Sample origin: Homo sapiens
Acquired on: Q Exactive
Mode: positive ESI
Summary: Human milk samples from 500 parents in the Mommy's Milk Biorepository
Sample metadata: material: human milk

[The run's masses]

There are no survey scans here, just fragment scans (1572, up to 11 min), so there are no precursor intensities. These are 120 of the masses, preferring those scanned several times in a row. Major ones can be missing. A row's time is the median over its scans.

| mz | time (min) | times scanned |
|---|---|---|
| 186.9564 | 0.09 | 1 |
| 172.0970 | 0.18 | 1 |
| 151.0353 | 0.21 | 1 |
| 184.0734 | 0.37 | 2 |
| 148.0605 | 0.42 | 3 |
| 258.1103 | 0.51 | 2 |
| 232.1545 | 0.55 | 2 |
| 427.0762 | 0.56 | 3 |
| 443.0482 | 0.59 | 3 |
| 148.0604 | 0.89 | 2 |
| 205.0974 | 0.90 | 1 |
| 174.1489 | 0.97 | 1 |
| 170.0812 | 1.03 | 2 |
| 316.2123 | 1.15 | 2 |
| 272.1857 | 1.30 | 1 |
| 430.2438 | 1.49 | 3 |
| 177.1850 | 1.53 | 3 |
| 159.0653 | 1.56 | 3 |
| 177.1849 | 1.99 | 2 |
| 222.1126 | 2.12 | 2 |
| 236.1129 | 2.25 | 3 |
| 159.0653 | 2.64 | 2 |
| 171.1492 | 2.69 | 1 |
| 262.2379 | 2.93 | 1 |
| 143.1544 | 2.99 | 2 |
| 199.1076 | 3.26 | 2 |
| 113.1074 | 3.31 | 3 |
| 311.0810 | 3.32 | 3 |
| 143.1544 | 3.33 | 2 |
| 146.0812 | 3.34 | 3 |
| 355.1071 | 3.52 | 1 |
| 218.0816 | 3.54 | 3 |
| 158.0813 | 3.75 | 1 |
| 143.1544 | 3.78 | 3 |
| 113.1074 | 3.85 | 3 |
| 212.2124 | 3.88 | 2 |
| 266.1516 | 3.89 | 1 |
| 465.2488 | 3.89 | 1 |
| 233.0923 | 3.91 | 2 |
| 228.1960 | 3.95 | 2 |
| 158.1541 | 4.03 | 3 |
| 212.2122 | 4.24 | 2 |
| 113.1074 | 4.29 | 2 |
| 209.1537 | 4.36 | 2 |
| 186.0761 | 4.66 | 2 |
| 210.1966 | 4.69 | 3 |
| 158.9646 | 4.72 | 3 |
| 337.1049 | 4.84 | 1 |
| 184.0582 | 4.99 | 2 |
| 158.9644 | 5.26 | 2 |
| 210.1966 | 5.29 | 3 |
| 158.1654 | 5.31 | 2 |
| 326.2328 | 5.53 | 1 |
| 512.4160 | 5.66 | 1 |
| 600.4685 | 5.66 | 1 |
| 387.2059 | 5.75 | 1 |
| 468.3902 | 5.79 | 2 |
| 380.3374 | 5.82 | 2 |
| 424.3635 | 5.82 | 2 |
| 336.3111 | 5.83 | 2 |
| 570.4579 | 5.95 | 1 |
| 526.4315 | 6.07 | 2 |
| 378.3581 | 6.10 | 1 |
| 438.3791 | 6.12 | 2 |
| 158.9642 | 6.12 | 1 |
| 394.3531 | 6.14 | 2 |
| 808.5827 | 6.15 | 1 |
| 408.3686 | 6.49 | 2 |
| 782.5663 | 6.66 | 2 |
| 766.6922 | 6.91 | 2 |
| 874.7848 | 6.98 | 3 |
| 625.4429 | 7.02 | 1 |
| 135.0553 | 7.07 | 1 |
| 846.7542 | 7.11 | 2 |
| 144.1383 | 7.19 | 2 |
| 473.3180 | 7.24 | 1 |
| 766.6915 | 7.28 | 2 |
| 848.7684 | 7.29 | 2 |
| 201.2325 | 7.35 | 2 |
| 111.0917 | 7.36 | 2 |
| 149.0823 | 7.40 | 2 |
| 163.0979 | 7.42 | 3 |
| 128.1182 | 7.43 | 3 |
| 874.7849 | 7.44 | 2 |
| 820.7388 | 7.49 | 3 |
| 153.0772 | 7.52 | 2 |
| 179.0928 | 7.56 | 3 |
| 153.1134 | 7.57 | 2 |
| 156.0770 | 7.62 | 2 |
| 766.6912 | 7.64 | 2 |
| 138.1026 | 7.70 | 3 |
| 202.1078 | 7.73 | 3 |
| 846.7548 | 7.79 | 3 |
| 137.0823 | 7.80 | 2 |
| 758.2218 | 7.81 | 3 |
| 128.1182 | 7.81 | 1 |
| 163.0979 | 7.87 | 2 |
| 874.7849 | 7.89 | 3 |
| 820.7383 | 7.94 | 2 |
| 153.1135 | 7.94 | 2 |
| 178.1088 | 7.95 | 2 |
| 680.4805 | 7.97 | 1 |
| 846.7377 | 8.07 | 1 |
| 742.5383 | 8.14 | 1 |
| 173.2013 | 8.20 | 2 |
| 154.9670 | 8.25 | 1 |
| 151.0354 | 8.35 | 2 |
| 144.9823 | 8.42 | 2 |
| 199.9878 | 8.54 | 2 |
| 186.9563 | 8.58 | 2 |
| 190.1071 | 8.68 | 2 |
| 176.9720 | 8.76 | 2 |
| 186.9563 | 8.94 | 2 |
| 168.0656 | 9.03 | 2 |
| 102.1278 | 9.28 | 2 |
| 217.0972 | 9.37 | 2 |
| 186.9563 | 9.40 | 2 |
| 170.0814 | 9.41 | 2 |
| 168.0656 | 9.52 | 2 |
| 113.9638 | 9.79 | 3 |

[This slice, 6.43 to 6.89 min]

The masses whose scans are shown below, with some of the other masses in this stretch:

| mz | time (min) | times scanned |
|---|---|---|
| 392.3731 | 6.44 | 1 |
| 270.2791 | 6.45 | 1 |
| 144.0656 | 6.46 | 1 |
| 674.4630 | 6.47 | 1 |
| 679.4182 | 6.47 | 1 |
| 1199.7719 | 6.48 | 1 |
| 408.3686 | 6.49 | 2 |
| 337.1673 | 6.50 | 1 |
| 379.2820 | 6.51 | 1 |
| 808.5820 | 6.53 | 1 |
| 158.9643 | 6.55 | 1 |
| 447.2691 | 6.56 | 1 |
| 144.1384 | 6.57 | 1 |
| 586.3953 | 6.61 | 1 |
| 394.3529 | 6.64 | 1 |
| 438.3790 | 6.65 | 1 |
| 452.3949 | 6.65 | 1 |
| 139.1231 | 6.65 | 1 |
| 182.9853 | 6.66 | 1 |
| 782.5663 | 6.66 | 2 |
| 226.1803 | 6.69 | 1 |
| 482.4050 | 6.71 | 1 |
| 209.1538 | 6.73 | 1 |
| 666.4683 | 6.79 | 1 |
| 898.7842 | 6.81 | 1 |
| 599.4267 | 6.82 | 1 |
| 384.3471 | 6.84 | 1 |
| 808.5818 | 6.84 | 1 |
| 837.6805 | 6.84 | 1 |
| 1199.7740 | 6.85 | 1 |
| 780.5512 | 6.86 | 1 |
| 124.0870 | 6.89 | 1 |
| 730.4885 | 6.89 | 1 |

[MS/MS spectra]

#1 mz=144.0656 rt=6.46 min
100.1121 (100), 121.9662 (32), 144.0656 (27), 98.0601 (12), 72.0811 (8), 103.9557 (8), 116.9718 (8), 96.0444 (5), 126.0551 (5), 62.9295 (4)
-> Best ion formula, uncertain: C6H10NO3+. Another ion of the same compound would help confirm this. Some main peaks are unassigned, so the spectrum may be mixed.

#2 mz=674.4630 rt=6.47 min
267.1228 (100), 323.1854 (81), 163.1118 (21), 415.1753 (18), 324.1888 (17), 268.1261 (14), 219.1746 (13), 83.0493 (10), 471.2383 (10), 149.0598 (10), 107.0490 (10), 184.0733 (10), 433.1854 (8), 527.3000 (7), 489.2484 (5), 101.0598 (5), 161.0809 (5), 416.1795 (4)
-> [M+NH4]+ of C39H60O8, probably CC(C)(C)c1cc(CCC(=O)OCC(CO)(CO)COC(=O)CCc2cc(C(C)(C)C)c(O)c(C(C)(C)C)c2)cc(C(C)(C)C)c1O. Class: Benzene and substituted derivatives.
Peak formulas, by exact mass: m/z 83.0493 C5H7O+; m/z 101.0598 C5H9O2+; m/z 107.0490 C7H7O+ hydroxybenzyl; m/z 149.0598 C9H9O2+; m/z 161.0809 C7H13O4+; m/z 163.1118 C11H15O+; m/z 219.1746 C15H23O+ (*Cc1cc(C(C)(C)C)c(O)c(C(C)(C)C)c1); m/z 267.1228 C14H19O5+; m/z 323.1854 C18H27O5+; m/z 433.1854 C23H29O8+; m/z 489.2484 C27H37O8+
Ranked candidates for C39H60O8 [M+NH4]+: 0.75 CC(C)(C)c1cc(CCC(=O)OCC(CO)(CO)COC(=O)CCc2cc(C(C)(C)C)c(O)c(C(C)(C)C)c2)cc(C(C)(C)C)c1O; 0.25 not listed

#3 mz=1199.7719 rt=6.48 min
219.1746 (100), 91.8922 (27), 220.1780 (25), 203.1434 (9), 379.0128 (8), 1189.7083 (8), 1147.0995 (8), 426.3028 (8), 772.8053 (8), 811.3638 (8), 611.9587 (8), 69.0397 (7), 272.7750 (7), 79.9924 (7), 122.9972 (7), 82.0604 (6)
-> [M+Na]+ of C73H108O12, probably Antioxidant 1010, CC(C)(C)c1cc(CCC(=O)OCC(COC(=O)CCc2cc(C(C)(C)C)c(O)c(C(C)(C)C)c2)(COC(=O)CCc2cc(C(C)(C)C)c(O)c(C(C)(C)C)c2)COC(=O)CCc2cc(C(C)(C)C)c(O)c(C(C)(C)C)c2)cc(C(C)(C)C)c1O. This scan alone may not settle the call.
Peak formulas, by exact mass: m/z 203.1434 C14H19O+; m/z 219.1746 C15H23O+ (*Cc1cc(C(C)(C)C)c(O)c(C(C)(C)C)c1)
Ranked candidates for C73H108O12 [M+Na]+: 0.89 Antioxidant 1010, CC(C)(C)c1cc(CCC(=O)OCC(COC(=O)CCc2cc(C(C)(C)C)c(O)c(C(C)(C)C)c2)(COC(=O)CCc2cc(C(C)(C)C)c(O)c(C(C)(C)C)c2)COC(=O)CCc2cc(C(C)(C)C)c(O)c(C(C)(C)C)c2)cc(C(C)(C)C)c1O; 0.11 not listed

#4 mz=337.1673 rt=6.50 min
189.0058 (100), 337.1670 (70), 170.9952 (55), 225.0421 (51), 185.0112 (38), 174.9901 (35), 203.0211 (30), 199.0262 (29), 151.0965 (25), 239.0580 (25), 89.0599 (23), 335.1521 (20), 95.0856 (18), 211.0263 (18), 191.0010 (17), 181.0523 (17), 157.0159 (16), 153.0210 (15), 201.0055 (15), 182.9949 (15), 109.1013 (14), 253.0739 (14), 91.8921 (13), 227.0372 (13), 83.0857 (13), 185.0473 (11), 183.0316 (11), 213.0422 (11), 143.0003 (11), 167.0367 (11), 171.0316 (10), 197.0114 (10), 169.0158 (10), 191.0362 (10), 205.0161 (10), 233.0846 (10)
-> Reads as metal adduct ion.

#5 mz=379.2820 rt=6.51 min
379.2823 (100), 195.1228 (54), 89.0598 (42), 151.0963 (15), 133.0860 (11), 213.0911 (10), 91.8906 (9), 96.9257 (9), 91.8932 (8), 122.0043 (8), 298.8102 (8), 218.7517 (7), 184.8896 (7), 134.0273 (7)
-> Composition C21H40NaO4+; not identified further. This scan alone may not settle the call.

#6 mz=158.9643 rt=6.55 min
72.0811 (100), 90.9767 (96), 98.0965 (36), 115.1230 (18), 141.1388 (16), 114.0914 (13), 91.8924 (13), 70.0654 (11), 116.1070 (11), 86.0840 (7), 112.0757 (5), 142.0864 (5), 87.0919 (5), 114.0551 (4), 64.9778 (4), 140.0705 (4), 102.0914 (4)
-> Reads as salt cluster ion. This scan alone may not settle the call.

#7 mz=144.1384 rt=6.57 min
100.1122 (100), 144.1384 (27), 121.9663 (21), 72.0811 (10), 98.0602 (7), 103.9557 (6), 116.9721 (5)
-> Ion C8H18NO+, likely [M+H]+ of C8H17NO; structure open.
Peak formulas, by exact mass: m/z 72.0811 C4H10N+ (C4H8O lost); m/z 100.1122 C6H14N+ (C2H4O lost); m/z 144.1384 C8H18NO+ precursor

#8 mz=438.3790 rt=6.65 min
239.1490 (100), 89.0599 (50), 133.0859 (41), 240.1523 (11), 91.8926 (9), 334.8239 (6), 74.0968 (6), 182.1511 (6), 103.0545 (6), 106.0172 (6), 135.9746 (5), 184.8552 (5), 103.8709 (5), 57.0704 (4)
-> Ion C23H52NO6+, likely [M+NH4]+ of C23H48O6; structure open. Class: Organooxygen compounds.
Peak formulas, by exact mass: m/z 57.0704 C4H9+; m/z 103.0545 C8H7+; m/z 239.1490 C10H23O6+
Ranked candidates for C23H48O6 [M+NH4]+: 0.13 2-[2-[2-[2-(2-tridecoxyethoxy)ethoxy]ethoxy]ethoxy]ethanol, CCCCCCCCCCCCCOCCOCCOCCOCCOCCO; 0.08 CCCCCCCCCCCC(C)OCCOCCOCCOCCOCCO (in silico); 0.03 CCCCCCCC(CCCCC)OCCOCCOCCOCCOCCO; 0.76 not listed

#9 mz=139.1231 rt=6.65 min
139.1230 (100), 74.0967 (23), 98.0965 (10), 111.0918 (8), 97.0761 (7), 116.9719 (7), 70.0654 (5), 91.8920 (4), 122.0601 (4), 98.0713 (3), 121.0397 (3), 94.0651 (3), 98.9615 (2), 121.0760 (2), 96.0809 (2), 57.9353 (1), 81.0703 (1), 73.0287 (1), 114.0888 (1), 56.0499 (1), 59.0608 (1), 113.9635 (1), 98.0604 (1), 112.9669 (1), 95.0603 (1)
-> Best ion formula, uncertain: C8H15N2+.
Peak formulas, by exact mass: m/z 56.0499 C3H6N+ (C5H9N lost); m/z 59.0608 C2H7N2+ (C6H8 lost); m/z 70.0654 C4H8N+ (C4H7N lost); m/z 74.0967 C4H12N+ (C4H3N lost); m/z 81.0703 C6H9+ (C2H6N2 lost); m/z 94.0651 C6H8N+ (C2H7N lost); m/z 95.0603 C5H7N2+ (C3H8 lost); m/z 96.0809 C6H10N+ (C2H5N lost); m/z 97.0761 C5H9N2+ (C3H6 lost); m/z 98.0965 C6H12N+ (C2H3N lost); m/z 111.0918 C6H11N2+ (C2H4 lost); m/z 139.1230 C8H15N2+ precursor

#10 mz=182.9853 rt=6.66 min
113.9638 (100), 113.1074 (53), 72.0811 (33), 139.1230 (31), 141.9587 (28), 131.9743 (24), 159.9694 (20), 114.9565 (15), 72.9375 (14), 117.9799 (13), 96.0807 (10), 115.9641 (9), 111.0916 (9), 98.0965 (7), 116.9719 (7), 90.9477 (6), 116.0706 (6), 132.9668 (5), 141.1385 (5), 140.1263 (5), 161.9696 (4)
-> Reads as inorganic or metal-containing ion.

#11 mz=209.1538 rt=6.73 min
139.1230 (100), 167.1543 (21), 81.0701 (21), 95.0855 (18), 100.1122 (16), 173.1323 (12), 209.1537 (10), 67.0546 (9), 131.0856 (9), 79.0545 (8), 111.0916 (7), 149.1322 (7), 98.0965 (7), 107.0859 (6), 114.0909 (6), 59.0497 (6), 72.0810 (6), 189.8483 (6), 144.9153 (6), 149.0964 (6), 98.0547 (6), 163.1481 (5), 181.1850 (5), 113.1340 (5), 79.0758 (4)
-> Composition C13H21O2+; not identified further. Some main peaks are unassigned, so the spectrum may be mixed.

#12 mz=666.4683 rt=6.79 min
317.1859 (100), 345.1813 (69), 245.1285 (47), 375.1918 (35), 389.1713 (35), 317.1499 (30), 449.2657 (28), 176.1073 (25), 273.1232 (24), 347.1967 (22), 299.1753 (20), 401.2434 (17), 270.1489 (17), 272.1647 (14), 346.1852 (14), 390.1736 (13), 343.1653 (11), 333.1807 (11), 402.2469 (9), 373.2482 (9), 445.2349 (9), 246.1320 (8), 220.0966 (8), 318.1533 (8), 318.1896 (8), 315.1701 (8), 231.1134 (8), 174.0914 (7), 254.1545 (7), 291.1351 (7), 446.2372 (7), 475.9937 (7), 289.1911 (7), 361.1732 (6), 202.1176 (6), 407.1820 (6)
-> Best ion formula, uncertain: C36H64N3O8+.
Peak formulas, by exact mass: m/z 174.0914 C11H12NO+; m/z 176.1073 C11H14NO+; m/z 220.0966 C12H14NO3+; m/z 231.1134 C13H15N2O2+; m/z 245.1285 C14H17N2O2+; m/z 254.1545 C17H20NO+; m/z 270.1489 C17H20NO2+; m/z 272.1647 C17H22NO2+; m/z 273.1232 C15H17N2O3+; m/z 289.1911 C17H25N2O2+; m/z 291.1351 C15H19N2O4+; m/z 299.1753 C18H23N2O2+; m/z 315.1701 C18H23N2O3+; m/z 317.1499 C17H21N2O4+; m/z 317.1859 C18H25N2O3+; m/z 333.1807 C18H25N2O4+; m/z 343.1653 C19H23N2O4+; m/z 345.1813 C19H25N2O4+; m/z 347.1967 C19H27N2O4+; m/z 373.2482 C22H33N2O3+; m/z 449.2657 C24H37N2O6+

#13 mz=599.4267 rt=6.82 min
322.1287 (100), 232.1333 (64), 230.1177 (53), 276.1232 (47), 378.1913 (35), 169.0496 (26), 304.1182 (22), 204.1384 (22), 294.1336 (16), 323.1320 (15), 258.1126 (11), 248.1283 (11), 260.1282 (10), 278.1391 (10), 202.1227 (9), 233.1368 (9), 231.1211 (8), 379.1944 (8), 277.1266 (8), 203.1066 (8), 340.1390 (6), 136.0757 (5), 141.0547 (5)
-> Best ion formula, uncertain: C32H59N2O8+. Another ion of the same compound would help confirm this.
Peak formulas, by exact mass: m/z 136.0757 C8H10NO+; m/z 141.0547 C7H9O3+; m/z 169.0496 C8H9O4+; m/z 202.1227 C13H16NO+; m/z 203.1066 C13H15O2+; m/z 204.1384 C13H18NO+; m/z 230.1177 C14H16NO2+; m/z 232.1333 C14H18NO2+; m/z 248.1283 C14H18NO3+; m/z 258.1126 C15H16NO3+; m/z 260.1282 C15H18NO3+; m/z 276.1232 C15H18NO4+; m/z 278.1391 C15H20NO4+; m/z 294.1336 C15H20NO5+; m/z 304.1182 C16H18NO5+; m/z 322.1287 C16H20NO6+

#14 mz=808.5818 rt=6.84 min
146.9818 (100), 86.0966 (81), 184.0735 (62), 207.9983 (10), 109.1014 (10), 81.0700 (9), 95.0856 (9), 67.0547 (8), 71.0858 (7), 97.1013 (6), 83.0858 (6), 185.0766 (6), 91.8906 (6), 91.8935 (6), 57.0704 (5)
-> Best ion formula, uncertain: C44H84NNaO8P+.
Peak formulas, by exact mass: m/z 57.0704 C4H9+; m/z 67.0547 C5H7+; m/z 71.0858 C5H11+; m/z 81.0700 C6H9+; m/z 83.0858 C6H11+; m/z 86.0966 C5H12N+; m/z 95.0856 C7H11+; m/z 97.1013 C7H13+; m/z 109.1014 C8H13+; m/z 146.9818 C2H5NaO4P+; m/z 207.9983 C3H8NNaO6P+

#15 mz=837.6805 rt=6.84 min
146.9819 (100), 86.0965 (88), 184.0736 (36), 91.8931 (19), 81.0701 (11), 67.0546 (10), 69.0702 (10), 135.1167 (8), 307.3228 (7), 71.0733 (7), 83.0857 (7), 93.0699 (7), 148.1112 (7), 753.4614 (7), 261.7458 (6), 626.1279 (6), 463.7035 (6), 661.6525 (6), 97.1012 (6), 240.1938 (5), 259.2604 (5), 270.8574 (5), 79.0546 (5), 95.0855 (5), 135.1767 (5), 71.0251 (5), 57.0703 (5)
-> Fragments with one fitting formula: 135.1167 C10H15+, 97.1012 C7H13+, 95.0855 C7H11+, 93.0699 C7H9+, 86.0965 C5H12N+, 83.0857 C6H11+, 81.0701 C6H9+, 79.0546 C6H7+, 69.0702 C5H9+, 67.0546 C5H7+.

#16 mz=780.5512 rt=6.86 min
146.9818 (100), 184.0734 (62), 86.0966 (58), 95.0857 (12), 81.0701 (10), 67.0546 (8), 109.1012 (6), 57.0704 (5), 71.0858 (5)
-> Best ion formula, uncertain: C44H79NO8P+. Class: Glycerophospholipids.
Peak formulas, by exact mass: m/z 57.0704 C4H9+; m/z 67.0546 C5H7+; m/z 71.0858 C5H11+; m/z 81.0701 C6H9+; m/z 86.0966 C5H12N+; m/z 95.0857 C7H11+; m/z 109.1012 C8H13+; m/z 184.0734 C5H15NO4P+

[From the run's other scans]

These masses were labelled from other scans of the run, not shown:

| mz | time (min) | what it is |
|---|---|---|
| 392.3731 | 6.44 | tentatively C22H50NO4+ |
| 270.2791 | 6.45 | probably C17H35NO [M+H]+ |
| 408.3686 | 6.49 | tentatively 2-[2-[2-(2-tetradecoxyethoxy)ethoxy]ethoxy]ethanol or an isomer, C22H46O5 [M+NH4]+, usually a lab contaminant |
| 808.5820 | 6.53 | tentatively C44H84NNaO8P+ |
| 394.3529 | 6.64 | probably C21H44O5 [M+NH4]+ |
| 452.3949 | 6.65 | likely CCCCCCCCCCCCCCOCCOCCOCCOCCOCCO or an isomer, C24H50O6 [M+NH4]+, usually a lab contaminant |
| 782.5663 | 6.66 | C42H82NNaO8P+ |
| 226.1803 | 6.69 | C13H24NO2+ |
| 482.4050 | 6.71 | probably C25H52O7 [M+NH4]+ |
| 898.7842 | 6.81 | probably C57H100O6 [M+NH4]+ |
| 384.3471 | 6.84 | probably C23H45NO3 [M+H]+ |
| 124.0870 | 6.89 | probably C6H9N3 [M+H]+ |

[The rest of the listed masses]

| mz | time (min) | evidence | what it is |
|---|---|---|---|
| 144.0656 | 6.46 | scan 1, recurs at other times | tentatively C6H10NO3+ (the spectrum may be mixed) (perhaps background, or a peak's tail) |
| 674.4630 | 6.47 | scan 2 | likely CC(C)(C)c1cc(CCC(=O)OCC(CO)(CO)COC(=O)CCc2cc(C(C)(C)C)c(O)c(C(C)(C)C)c2)cc(C(C)(C)C)c1O, C39H60O8 [M+NH4]+, usually a lab contaminant |
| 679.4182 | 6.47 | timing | probably [M+Na]+ of the molecule that gives 674.4630 (C39H60O8), usually a lab contaminant |
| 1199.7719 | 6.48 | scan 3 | likely Antioxidant 1010, C73H108O12 [M+Na]+, usually a lab contaminant |
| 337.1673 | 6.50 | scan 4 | probably a metal adduct ion |
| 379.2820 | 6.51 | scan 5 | probably C21H40NaO4+ |
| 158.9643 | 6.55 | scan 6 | probably a salt cluster ion |
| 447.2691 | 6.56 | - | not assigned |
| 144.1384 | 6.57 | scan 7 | probably C8H17NO [M+H]+ |
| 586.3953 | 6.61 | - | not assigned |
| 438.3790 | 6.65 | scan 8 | probably C23H48O6 [M+NH4]+ |
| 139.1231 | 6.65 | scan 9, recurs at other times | tentatively C8H15N2+ (perhaps background, or a peak's tail) |
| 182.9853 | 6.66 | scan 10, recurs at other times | probably an inorganic or metal-containing ion (perhaps background, or a peak's tail) |
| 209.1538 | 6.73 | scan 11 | probably C13H21O2+ (the spectrum may be mixed) |
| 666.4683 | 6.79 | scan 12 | tentatively C36H64N3O8+ |
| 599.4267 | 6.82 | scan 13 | tentatively C32H59N2O8+ |
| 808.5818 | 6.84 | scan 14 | tentatively C44H84NNaO8P+ |
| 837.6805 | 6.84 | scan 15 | not assigned |
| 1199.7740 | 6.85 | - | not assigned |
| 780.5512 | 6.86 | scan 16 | tentatively C44H79NO8P+ |
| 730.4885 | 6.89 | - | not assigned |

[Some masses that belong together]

- At 6.47 min, 2 masses probably come from one molecule, likely CC(C)(C)c1cc(CCC(=O)OCC(CO)(CO)COC(=O)CCc2cc(C(C)(C)C)c(O)c(C(C)(C)C)c2)cc(C(C)(C)C)c1O (C39H60O8), usually a lab contaminant: 674.4630 [M+NH4]+ and 679.4182 [M+Na]+.